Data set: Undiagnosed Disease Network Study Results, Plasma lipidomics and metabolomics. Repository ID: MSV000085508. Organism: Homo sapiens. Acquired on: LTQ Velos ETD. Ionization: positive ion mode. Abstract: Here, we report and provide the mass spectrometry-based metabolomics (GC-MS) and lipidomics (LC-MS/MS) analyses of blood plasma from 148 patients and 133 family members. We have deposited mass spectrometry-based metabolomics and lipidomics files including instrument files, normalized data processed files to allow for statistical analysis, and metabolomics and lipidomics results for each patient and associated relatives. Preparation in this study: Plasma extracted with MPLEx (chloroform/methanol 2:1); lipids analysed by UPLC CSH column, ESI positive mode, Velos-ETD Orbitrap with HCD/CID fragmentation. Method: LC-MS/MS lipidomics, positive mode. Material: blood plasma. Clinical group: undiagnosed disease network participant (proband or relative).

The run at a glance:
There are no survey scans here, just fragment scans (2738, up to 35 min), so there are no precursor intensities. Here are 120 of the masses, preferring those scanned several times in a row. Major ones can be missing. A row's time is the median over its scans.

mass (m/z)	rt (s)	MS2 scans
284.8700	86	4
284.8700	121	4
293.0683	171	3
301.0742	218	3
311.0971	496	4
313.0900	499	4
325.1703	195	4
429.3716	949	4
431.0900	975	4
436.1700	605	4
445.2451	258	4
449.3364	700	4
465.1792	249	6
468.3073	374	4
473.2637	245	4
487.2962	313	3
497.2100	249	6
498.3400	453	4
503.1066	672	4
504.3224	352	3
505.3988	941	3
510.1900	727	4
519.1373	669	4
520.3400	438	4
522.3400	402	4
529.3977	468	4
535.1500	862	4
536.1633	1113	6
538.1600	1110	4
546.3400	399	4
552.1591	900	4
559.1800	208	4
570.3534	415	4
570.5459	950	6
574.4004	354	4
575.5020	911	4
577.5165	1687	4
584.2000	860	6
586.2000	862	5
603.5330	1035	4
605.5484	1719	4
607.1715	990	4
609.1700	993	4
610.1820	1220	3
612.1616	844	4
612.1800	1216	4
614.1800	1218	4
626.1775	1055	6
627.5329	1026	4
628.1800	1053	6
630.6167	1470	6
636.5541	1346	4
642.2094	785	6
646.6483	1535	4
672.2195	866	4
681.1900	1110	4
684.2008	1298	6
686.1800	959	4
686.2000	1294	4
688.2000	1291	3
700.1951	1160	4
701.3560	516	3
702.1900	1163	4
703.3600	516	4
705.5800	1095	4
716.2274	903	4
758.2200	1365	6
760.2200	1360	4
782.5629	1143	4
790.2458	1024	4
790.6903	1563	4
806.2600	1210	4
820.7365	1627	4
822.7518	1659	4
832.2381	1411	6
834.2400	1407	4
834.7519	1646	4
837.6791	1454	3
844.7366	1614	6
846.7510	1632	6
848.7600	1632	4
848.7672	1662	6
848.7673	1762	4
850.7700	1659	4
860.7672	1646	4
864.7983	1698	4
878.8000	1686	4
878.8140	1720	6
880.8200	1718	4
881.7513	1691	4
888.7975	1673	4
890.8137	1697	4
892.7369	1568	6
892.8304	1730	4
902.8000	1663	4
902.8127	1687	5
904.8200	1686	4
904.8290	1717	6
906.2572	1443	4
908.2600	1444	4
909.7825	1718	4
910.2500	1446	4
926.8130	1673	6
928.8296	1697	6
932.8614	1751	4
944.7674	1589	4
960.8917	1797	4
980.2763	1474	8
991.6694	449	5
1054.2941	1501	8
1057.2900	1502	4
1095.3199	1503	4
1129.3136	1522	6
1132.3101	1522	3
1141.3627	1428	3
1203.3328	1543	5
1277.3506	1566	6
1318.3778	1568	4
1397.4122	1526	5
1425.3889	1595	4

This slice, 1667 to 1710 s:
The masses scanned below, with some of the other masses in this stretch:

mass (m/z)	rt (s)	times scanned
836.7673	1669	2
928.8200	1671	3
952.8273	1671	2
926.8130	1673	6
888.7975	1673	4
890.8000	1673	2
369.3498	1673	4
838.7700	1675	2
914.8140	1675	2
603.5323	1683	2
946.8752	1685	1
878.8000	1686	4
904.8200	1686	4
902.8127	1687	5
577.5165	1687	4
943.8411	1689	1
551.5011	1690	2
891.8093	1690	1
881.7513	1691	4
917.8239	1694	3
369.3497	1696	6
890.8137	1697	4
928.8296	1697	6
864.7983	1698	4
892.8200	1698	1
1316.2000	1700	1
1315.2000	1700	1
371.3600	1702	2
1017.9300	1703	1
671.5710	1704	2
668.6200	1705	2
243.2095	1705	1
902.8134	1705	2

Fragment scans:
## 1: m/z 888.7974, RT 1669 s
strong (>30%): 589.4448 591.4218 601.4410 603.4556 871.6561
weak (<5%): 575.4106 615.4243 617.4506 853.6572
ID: The ion is C56H106NO6+. A better scan would help confirm this. Much of the strong signal is not assigned to this ion.

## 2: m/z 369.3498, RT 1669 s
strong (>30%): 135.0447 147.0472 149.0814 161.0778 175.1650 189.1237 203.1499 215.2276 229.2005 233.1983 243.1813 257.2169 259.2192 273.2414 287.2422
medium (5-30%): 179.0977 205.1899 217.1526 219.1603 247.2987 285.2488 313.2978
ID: Best ion formula, uncertain: C27H45+. A better scan would help confirm this. Much of the strong signal is not assigned to this ion.

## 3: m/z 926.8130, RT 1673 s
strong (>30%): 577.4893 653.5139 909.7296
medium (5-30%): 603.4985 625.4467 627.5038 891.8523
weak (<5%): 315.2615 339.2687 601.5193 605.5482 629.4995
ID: Best ion formula, uncertain: C59H108NO6+. Much of the strong signal is not assigned to this ion.

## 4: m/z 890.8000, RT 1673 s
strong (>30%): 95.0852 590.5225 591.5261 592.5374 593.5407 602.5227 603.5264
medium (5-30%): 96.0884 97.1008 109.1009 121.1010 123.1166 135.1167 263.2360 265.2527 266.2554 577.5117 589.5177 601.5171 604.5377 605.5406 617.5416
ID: Best ion formula, uncertain: C56H106NO6+. The selected precursor is its M+2 isotope peak.

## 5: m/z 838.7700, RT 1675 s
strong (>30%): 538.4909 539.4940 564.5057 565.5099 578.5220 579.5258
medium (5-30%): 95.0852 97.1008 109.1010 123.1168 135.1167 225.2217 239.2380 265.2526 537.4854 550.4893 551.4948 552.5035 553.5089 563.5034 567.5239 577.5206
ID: Best ion formula, uncertain: C52H102NO6+. The selected precursor is its M+2 isotope peak.

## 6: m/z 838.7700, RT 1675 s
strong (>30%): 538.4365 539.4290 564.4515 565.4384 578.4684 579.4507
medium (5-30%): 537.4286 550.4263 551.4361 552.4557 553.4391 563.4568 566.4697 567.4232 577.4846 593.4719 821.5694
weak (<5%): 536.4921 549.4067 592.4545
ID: Best ion formula, uncertain: C52H102NO6+. The selected precursor is its M+2 isotope peak.

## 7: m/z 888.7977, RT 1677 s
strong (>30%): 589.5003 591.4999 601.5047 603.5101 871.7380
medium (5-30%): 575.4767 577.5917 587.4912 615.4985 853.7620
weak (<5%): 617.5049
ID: The ion is C56H106NO6+. A better scan would help confirm this. Much of the strong signal is not assigned to this ion.

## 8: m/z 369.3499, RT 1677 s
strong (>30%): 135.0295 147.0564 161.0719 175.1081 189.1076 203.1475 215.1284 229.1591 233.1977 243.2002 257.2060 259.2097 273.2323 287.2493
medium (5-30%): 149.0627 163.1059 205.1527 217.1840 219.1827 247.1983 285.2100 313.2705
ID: The ion is C27H45+. A better scan would help confirm this. Much of the strong signal is not assigned to this ion.

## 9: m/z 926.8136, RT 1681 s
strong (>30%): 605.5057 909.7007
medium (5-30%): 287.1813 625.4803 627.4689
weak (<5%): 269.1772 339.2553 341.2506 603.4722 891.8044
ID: The ion is C59H108NO6+. A better scan would help confirm this.

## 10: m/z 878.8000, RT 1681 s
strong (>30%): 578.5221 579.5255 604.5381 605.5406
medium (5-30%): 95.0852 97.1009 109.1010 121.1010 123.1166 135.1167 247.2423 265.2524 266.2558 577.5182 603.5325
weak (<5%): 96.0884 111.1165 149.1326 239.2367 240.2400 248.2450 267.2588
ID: Small ions: 135.1167 C10H15+, 123.1166 C9H15+, 121.1010 C9H13+, 109.1010 C8H13+, 97.1009 C7H13+, 95.0852 C7H11+. No confident formula. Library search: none.

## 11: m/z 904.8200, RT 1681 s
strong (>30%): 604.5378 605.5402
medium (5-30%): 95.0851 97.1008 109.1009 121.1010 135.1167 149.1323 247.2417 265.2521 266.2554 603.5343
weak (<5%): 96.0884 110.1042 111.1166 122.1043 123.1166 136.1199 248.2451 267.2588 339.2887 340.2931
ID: Best ion formula, uncertain: C57H108NO6+. The selected precursor is its M+2 isotope peak.

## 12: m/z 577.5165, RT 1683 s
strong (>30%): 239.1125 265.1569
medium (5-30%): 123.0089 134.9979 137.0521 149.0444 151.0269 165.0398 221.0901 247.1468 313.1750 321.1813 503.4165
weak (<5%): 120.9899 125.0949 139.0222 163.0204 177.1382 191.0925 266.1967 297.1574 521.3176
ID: The ion is C37H69O4+. A better scan would help confirm this.

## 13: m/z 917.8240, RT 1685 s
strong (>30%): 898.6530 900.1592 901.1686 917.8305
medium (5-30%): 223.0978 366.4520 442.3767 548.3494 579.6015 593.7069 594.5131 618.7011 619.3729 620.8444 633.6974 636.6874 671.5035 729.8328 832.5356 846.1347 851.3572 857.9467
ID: Best ion formula, uncertain: C57H109N2O6+. A better scan would help confirm this. Much of the strong signal is not assigned to this ion.

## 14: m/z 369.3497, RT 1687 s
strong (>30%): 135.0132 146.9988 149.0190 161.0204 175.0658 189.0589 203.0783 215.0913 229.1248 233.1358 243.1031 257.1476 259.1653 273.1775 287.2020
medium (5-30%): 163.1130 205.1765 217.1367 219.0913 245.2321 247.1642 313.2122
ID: The ion is C27H45+. A better scan would help confirm this. Much of the strong signal is not assigned to this ion.

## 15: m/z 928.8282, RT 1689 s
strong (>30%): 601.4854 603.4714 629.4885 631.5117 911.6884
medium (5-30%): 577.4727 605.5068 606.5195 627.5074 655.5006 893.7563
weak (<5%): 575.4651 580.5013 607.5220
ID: The ion is C59H110NO6+. A better scan would help confirm this. Much of the strong signal is not assigned to this ion.

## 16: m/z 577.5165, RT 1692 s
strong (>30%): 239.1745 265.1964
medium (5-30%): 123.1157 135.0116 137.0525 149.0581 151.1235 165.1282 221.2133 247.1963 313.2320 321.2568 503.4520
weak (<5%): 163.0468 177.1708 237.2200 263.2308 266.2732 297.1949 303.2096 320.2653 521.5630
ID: Best ion formula, uncertain: C37H69O4+. A better scan would help confirm this.

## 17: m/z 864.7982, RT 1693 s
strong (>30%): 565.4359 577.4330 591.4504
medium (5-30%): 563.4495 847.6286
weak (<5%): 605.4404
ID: Best ion formula, uncertain: C54H106NO6+. A better scan would help confirm this. Much of the strong signal is not assigned to this ion.

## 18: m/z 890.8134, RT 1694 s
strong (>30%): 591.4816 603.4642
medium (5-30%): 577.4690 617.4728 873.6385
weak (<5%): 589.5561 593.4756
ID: Best ion formula, uncertain: C56H108NO6+. A better scan would help confirm this.

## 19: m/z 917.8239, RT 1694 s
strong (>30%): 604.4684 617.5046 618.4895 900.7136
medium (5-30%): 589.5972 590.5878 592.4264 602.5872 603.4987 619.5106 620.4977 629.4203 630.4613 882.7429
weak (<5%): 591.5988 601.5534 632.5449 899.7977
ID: Best ion formula, uncertain: C57H109N2O6+. This ion alone may not settle the call.

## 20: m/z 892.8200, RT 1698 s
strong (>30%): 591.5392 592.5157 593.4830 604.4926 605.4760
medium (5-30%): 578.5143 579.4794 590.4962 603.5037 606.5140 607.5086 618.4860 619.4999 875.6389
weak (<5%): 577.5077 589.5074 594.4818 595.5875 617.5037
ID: Best ion formula, uncertain: C56H108NO6+. The selected precursor is its M+2 isotope peak.

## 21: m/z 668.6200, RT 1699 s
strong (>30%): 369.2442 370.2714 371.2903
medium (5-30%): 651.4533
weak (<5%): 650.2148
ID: Best ion formula, uncertain: C41H82NO5+. A better scan would help confirm this. Much of the strong signal is not assigned to this ion.

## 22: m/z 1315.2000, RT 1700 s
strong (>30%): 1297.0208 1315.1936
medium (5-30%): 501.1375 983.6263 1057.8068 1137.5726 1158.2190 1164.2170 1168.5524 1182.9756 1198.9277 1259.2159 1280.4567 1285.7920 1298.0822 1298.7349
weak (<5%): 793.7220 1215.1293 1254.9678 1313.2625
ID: The ion is C90H156NO4+. This ion alone may not settle the call. Much of the strong signal is not assigned to this ion.

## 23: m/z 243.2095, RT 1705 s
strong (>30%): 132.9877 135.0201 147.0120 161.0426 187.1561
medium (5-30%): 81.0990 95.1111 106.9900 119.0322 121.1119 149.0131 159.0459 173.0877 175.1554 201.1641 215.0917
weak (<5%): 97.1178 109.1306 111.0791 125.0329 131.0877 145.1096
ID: Best ion formula, uncertain: C18H27+. A better scan would help confirm this. Much of the strong signal is not assigned to this ion.

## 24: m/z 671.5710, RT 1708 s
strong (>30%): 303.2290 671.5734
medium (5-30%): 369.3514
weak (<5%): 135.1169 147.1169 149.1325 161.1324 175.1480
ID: Tentatively the lipid CE 18:2 (C45H76O2, [M+Na]+). Estimated probability 0.58.
Peak formulas, by exact mass:
- m/z 671.5734 C45H76NaO2+ precursor
- m/z 369.3514 C27H45+
- m/z 303.2290 C18H32NaO2+
- m/z 161.1324 C12H17+
- m/z 147.1169 C11H15+

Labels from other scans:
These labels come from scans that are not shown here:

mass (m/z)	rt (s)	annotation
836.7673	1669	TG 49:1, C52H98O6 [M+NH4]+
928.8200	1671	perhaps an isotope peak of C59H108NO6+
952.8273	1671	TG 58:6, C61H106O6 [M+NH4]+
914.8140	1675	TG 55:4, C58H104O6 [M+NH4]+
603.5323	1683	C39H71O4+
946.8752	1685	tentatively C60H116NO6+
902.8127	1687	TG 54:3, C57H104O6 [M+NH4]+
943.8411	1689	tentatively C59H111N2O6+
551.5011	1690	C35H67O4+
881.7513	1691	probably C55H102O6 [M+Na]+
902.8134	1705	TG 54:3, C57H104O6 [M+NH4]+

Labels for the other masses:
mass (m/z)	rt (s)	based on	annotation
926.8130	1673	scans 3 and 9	tentatively C59H108NO6+ (the spectrum may be mixed)
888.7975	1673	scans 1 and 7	probably C56H106NO6+ (the spectrum may be mixed)
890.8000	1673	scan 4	perhaps an isotope peak of C56H106NO6+
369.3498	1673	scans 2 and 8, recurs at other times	tentatively C27H45+ (the spectrum may be mixed) (perhaps background, or a peak's tail)
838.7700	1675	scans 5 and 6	perhaps an isotope peak of C52H102NO6+
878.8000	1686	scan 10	unknown
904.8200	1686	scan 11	perhaps an isotope peak of C57H108NO6+
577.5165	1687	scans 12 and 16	probably C37H69O4+
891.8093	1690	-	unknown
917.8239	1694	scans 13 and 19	tentatively C57H109N2O6+ (the spectrum may be mixed)
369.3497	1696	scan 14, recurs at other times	probably C27H45+ (the spectrum may be mixed) (perhaps background, or a peak's tail)
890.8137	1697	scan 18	tentatively C56H108NO6+
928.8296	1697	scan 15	probably C59H110NO6+ (the spectrum may be mixed)
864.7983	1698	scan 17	tentatively C54H106NO6+ (the spectrum may be mixed)
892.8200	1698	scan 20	perhaps an isotope peak of C56H108NO6+
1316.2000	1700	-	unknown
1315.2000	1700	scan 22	probably C90H156NO4+ (the spectrum may be mixed)
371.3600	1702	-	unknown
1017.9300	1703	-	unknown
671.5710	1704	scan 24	tentatively CE 18:2, C45H76O2 [M+Na]+
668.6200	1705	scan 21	tentatively C41H82NO5+ (the spectrum may be mixed)
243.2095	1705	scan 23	tentatively C18H27+ (the spectrum may be mixed)